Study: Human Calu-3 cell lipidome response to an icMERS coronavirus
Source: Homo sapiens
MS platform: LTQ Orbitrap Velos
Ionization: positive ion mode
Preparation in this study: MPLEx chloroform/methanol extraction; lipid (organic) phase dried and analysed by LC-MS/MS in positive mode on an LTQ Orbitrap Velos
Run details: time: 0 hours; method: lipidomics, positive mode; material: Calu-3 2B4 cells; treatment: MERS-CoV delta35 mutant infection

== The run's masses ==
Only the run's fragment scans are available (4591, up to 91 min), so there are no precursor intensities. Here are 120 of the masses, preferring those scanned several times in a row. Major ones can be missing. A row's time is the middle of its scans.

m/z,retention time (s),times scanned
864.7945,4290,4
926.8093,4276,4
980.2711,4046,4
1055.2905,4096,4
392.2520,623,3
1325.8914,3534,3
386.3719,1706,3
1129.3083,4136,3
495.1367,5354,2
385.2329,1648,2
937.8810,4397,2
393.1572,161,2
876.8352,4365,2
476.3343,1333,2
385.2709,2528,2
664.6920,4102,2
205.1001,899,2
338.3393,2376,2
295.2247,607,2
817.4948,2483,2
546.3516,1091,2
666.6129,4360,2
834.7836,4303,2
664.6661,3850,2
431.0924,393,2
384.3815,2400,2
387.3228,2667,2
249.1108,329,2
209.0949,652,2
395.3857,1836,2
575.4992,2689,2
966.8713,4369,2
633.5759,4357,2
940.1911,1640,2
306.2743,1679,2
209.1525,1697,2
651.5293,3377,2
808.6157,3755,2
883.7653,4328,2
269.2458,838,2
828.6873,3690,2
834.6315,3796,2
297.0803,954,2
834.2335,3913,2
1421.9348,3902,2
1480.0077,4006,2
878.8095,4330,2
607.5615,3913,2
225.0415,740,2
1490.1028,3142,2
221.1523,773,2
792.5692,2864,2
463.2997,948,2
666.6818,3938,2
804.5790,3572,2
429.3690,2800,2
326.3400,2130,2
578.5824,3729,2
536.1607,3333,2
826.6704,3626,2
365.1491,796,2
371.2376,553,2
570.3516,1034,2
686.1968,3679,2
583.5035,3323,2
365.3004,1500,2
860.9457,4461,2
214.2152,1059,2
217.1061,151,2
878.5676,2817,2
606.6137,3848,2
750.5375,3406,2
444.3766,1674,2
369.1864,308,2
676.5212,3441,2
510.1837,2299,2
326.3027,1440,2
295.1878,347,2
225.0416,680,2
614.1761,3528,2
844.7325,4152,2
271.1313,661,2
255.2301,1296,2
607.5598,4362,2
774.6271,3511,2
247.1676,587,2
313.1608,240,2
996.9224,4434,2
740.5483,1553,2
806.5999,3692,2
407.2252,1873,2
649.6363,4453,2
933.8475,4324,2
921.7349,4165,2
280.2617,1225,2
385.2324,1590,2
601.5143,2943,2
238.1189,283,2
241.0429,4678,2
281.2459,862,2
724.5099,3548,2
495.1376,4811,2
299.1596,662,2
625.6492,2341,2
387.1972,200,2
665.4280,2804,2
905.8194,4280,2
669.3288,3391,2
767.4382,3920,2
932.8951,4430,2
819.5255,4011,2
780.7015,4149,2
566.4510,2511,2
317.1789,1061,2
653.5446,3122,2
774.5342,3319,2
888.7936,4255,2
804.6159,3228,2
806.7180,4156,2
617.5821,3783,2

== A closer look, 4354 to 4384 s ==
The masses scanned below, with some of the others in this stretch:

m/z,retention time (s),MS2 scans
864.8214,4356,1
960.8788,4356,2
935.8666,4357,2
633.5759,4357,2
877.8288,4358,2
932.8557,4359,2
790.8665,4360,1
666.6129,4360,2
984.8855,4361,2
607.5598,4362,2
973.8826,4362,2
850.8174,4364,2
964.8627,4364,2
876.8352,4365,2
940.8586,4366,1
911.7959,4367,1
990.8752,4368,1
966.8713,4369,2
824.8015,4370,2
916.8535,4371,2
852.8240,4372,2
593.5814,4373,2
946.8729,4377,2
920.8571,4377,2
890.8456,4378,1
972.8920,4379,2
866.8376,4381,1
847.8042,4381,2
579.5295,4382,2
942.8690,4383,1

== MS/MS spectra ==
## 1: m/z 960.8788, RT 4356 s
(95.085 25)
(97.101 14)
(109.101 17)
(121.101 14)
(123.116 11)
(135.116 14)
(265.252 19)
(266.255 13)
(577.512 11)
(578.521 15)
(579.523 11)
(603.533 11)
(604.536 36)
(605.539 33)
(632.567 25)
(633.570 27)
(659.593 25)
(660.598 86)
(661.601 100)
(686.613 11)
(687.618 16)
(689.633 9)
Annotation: Composition C61H116NO6+; not identified further. What was isolated is the M+2 isotope of that ion.

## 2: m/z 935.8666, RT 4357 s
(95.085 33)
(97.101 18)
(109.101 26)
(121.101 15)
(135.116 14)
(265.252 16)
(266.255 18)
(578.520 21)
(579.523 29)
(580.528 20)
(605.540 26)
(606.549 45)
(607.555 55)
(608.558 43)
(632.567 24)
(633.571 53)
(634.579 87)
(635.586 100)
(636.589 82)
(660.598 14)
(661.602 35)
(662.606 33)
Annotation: By mass alone: 135.116 C10H15+, 121.101 C9H13+, 109.101 C8H13+, 97.101 C7H13+, 95.085 C7H11+.

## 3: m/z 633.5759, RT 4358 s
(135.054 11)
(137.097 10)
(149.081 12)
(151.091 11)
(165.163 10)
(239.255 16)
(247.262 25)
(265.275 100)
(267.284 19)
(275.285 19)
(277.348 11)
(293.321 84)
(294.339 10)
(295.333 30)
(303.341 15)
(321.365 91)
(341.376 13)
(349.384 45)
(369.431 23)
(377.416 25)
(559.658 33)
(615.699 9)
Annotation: Tentative composition C41H77O4+. A better scan would help confirm this.

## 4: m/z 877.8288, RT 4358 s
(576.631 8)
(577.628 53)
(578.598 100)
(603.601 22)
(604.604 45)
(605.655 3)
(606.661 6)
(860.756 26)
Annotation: Tentative composition C55H109N2O5+. This ion alone may not settle the call.
Peaks:
m/z 577.628 C40H81O+

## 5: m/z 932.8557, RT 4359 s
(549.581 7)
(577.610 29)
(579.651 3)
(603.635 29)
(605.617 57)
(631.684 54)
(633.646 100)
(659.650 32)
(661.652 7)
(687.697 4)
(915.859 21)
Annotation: Tentative composition C59H114NO6+.

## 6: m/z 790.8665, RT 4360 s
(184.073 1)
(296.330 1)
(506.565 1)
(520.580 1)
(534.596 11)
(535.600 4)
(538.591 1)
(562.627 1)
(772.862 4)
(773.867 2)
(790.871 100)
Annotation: [M+H]+ of C54H111NO; a weak lead is N,N-dioctadecyloctadecan-1-amine oxide, CCCCCCCCCCCCCCCCCC[N+]([O-])(CCCCCCCCCCCCCCCCCC)CCCCCCCCCCCCCCCCCC or something close to it.
Peaks:
m/z 790.871 C54H112NO+ precursor
m/z 772.862 C54H110N+ (loss of H2O)
m/z 562.627 C39H80N+
m/z 538.591 C36H76NO+
m/z 534.596 C37H76N+
m/z 520.580 C36H74N+
m/z 506.565 C35H72N+
m/z 296.330 C20H42N+

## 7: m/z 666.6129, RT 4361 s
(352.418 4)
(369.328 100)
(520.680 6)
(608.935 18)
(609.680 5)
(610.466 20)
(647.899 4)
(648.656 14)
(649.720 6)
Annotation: Tentative composition C45H80NO2+. A better scan would help confirm this. Some main peaks are unassigned, so the spectrum may be mixed.

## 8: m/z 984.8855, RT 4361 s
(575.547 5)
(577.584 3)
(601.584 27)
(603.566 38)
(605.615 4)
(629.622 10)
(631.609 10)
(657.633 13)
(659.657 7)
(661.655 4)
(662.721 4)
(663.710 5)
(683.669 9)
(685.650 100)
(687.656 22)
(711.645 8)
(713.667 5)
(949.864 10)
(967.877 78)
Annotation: Tentative composition C63H118NO6+. A better scan would help confirm this.

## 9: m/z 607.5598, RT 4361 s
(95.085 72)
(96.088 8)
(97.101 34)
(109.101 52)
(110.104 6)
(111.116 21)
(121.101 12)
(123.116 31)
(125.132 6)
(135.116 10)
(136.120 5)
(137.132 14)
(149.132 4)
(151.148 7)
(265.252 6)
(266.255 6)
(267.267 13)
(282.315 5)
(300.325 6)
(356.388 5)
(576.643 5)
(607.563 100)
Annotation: Tentative composition C39H75O4+. A better scan would help confirm this.
Peaks:
m/z 607.563 C39H75O4+ precursor
m/z 267.267 C18H35O+
m/z 265.252 C18H33O+
m/z 151.148 C11H19+
m/z 149.132 C11H17+
m/z 137.132 C10H17+
m/z 135.116 C10H15+
m/z 125.132 C9H17+
m/z 123.116 C9H15+
m/z 121.101 C9H13+
m/z 111.116 C8H15+
m/z 109.101 C8H13+
m/z 97.101 C7H13+
m/z 95.085 C7H11+

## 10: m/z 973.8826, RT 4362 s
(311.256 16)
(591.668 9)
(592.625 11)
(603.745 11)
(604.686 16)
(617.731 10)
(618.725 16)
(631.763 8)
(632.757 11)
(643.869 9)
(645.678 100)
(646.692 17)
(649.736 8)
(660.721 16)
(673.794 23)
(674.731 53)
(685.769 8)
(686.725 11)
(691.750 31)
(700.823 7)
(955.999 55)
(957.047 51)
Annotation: Tentative composition C61H117N2O6+. This ion alone may not settle the call.

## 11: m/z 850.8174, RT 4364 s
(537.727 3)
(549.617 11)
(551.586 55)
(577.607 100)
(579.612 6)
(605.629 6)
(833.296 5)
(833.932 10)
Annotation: Tentative composition C54H108NO5+. A better scan would help confirm this. Some main peaks are unassigned, so the spectrum may be mixed.

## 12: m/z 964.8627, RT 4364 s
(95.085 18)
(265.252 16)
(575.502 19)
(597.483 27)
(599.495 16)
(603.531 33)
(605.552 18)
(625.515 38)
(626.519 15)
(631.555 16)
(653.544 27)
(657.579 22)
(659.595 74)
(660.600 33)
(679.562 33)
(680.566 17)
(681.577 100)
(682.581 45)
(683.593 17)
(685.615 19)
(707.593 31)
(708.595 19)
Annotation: Tentative composition C63H114NO5+. A better scan would help confirm this.
Peaks:
m/z 707.593 C47H79O4+
m/z 683.593 C45H79O4+
m/z 681.577 C45H77O4+
m/z 679.562 C45H75O4+
m/z 659.595 C43H79O4+
m/z 657.579 C43H77O4+
m/z 625.515 C41H69O4+
m/z 605.552 C42H71NO+•
m/z 603.531 C39H71O4+
m/z 575.502 C37H67O4+
m/z 265.252 C18H33O+
m/z 95.085 C7H11+

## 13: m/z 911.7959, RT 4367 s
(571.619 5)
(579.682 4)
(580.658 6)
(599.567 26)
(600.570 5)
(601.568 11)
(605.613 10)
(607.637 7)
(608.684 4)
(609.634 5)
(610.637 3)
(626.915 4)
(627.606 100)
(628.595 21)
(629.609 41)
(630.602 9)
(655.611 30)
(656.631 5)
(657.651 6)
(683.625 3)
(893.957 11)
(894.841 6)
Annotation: Composition C57H108NaO6+; not identified further. A better scan would help confirm this.

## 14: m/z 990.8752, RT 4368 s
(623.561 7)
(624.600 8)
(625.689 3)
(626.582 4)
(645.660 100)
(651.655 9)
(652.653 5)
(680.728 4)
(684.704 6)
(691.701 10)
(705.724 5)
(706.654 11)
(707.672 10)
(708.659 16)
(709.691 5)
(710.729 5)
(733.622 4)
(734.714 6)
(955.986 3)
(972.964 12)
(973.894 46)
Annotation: Tentative composition C65H116NO5+. A better scan would help confirm this.

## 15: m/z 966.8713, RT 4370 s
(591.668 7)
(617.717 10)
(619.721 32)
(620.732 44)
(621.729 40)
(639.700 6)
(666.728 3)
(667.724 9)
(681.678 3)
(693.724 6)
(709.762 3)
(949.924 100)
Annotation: Tentative composition C63H114NO5+. What was isolated is the M+2 isotope of that ion.

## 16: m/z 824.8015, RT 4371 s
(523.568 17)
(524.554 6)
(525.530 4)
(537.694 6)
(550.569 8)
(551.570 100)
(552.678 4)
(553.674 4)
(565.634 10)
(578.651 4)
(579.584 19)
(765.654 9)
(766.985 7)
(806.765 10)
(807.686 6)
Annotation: Tentative composition C52H106NO5+. A better scan would help confirm this. Some main peaks are unassigned, so the spectrum may be mixed.

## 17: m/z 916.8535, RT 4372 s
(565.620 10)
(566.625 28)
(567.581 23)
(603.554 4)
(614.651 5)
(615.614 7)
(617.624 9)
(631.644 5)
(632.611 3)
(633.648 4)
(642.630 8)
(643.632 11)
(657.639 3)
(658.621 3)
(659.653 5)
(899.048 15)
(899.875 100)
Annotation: Tentative composition C59H112NO5+. What was isolated is the M+2 isotope of that ion.

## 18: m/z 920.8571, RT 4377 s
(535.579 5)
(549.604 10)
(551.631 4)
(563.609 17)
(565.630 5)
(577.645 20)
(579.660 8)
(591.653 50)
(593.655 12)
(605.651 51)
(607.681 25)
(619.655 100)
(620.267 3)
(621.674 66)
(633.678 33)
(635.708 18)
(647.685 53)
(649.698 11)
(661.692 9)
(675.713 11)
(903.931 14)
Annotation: Tentative composition C58H114NO6+.

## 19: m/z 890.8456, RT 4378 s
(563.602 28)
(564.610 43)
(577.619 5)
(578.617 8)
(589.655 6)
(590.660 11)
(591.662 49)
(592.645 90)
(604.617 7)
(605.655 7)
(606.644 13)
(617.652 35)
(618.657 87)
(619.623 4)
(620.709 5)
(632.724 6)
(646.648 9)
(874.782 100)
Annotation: Tentative composition C57H112NO5+. A better scan would help confirm this.

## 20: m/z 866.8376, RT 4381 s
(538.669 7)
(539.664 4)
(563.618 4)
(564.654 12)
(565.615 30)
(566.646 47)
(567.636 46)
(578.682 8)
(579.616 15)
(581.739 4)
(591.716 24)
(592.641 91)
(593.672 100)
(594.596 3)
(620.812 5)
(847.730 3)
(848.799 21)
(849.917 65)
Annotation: Tentative composition C55H110NO5+. What was isolated is the M+2 isotope of that ion.

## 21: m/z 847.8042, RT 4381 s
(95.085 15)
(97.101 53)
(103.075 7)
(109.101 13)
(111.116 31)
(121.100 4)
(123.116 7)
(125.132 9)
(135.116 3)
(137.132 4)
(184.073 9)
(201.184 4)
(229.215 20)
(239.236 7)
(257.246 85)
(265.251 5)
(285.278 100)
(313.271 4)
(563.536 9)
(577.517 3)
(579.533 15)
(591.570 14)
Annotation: Tentative composition C55H107O5+.
Peaks:
m/z 591.570 C39H75O3+
m/z 579.533 C37H71O4+
m/z 563.536 C37H71O3+
m/z 285.278 C18H37O2+
m/z 265.251 C18H33O+
m/z 257.246 C16H33O2+
m/z 239.236 C16H31O+
m/z 229.215 C14H29O2+
m/z 201.184 C12H25O2+
m/z 137.132 C10H17+
m/z 125.132 C9H17+
m/z 123.116 C9H15+
m/z 111.116 C8H15+
m/z 109.101 C8H13+
m/z 103.075 C5H11O2+
m/z 97.101 C7H13+
m/z 95.085 C7H11+

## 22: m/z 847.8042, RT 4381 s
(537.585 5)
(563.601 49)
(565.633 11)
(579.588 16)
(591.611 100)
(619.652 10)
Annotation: Tentative composition C55H107O5+. A better scan would help confirm this.

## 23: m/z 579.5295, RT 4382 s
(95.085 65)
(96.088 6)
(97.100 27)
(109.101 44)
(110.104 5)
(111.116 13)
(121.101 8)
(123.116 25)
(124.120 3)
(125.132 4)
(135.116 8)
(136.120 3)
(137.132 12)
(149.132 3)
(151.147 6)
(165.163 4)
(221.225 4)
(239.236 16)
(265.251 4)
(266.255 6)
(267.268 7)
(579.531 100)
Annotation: Tentative composition C37H71O4+.
Peaks:
m/z 579.531 C37H71O4+ precursor
m/z 267.268 C18H35O+
m/z 265.251 C18H33O+
m/z 239.236 C16H31O+
m/z 221.225 C16H29+
m/z 165.163 C12H21+
m/z 151.147 C11H19+
m/z 149.132 C11H17+
m/z 137.132 C10H17+
m/z 135.116 C10H15+
m/z 125.132 C9H17+
m/z 123.116 C9H15+
m/z 121.101 C9H13+
m/z 111.116 C8H15+
m/z 109.101 C8H13+
m/z 97.100 C7H13+
m/z 95.085 C7H11+

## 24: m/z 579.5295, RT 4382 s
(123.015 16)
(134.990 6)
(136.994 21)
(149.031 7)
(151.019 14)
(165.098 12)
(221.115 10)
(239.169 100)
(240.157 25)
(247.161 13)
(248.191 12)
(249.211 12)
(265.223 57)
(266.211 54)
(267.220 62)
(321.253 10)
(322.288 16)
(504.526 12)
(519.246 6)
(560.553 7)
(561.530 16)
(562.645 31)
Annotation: Composition C37H71O4+; not identified further. A better scan would help confirm this.

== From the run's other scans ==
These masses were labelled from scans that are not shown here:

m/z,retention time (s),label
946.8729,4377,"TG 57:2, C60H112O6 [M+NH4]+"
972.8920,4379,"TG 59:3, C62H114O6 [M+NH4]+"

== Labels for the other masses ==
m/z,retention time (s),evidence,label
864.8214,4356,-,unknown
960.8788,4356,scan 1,perhaps an isotope peak of C61H116NO6+
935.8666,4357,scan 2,unknown
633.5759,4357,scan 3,tentatively C41H77O4+
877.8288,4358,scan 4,tentatively C55H109N2O5+
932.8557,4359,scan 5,tentatively C59H114NO6+
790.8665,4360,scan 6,"tentatively N,N-dioctadecyloctadecan-1-amine oxide or an isomer, C54H111NO [M+H]+, usually a lab contaminant"
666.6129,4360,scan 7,tentatively C45H80NO2+ (the spectrum may be mixed)
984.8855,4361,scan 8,tentatively C63H118NO6+
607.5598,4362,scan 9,tentatively C39H75O4+
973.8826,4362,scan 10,tentatively C61H117N2O6+
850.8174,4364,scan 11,tentatively C54H108NO5+ (the spectrum may be mixed)
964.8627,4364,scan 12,tentatively C63H114NO5+
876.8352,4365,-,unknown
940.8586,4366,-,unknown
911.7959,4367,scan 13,probably C57H108NaO6+
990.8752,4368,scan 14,tentatively C65H116NO5+
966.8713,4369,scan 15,perhaps an isotope peak of C63H114NO5+
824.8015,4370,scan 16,tentatively C52H106NO5+ (the spectrum may be mixed)
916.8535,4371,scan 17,perhaps an isotope peak of C59H112NO5+
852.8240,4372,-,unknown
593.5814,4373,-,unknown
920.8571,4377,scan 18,tentatively C58H114NO6+
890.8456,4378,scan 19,tentatively C57H112NO5+
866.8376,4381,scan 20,perhaps an isotope peak of C55H110NO5+
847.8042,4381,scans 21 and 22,tentatively C55H107O5+
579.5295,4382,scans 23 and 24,tentatively C37H71O4+
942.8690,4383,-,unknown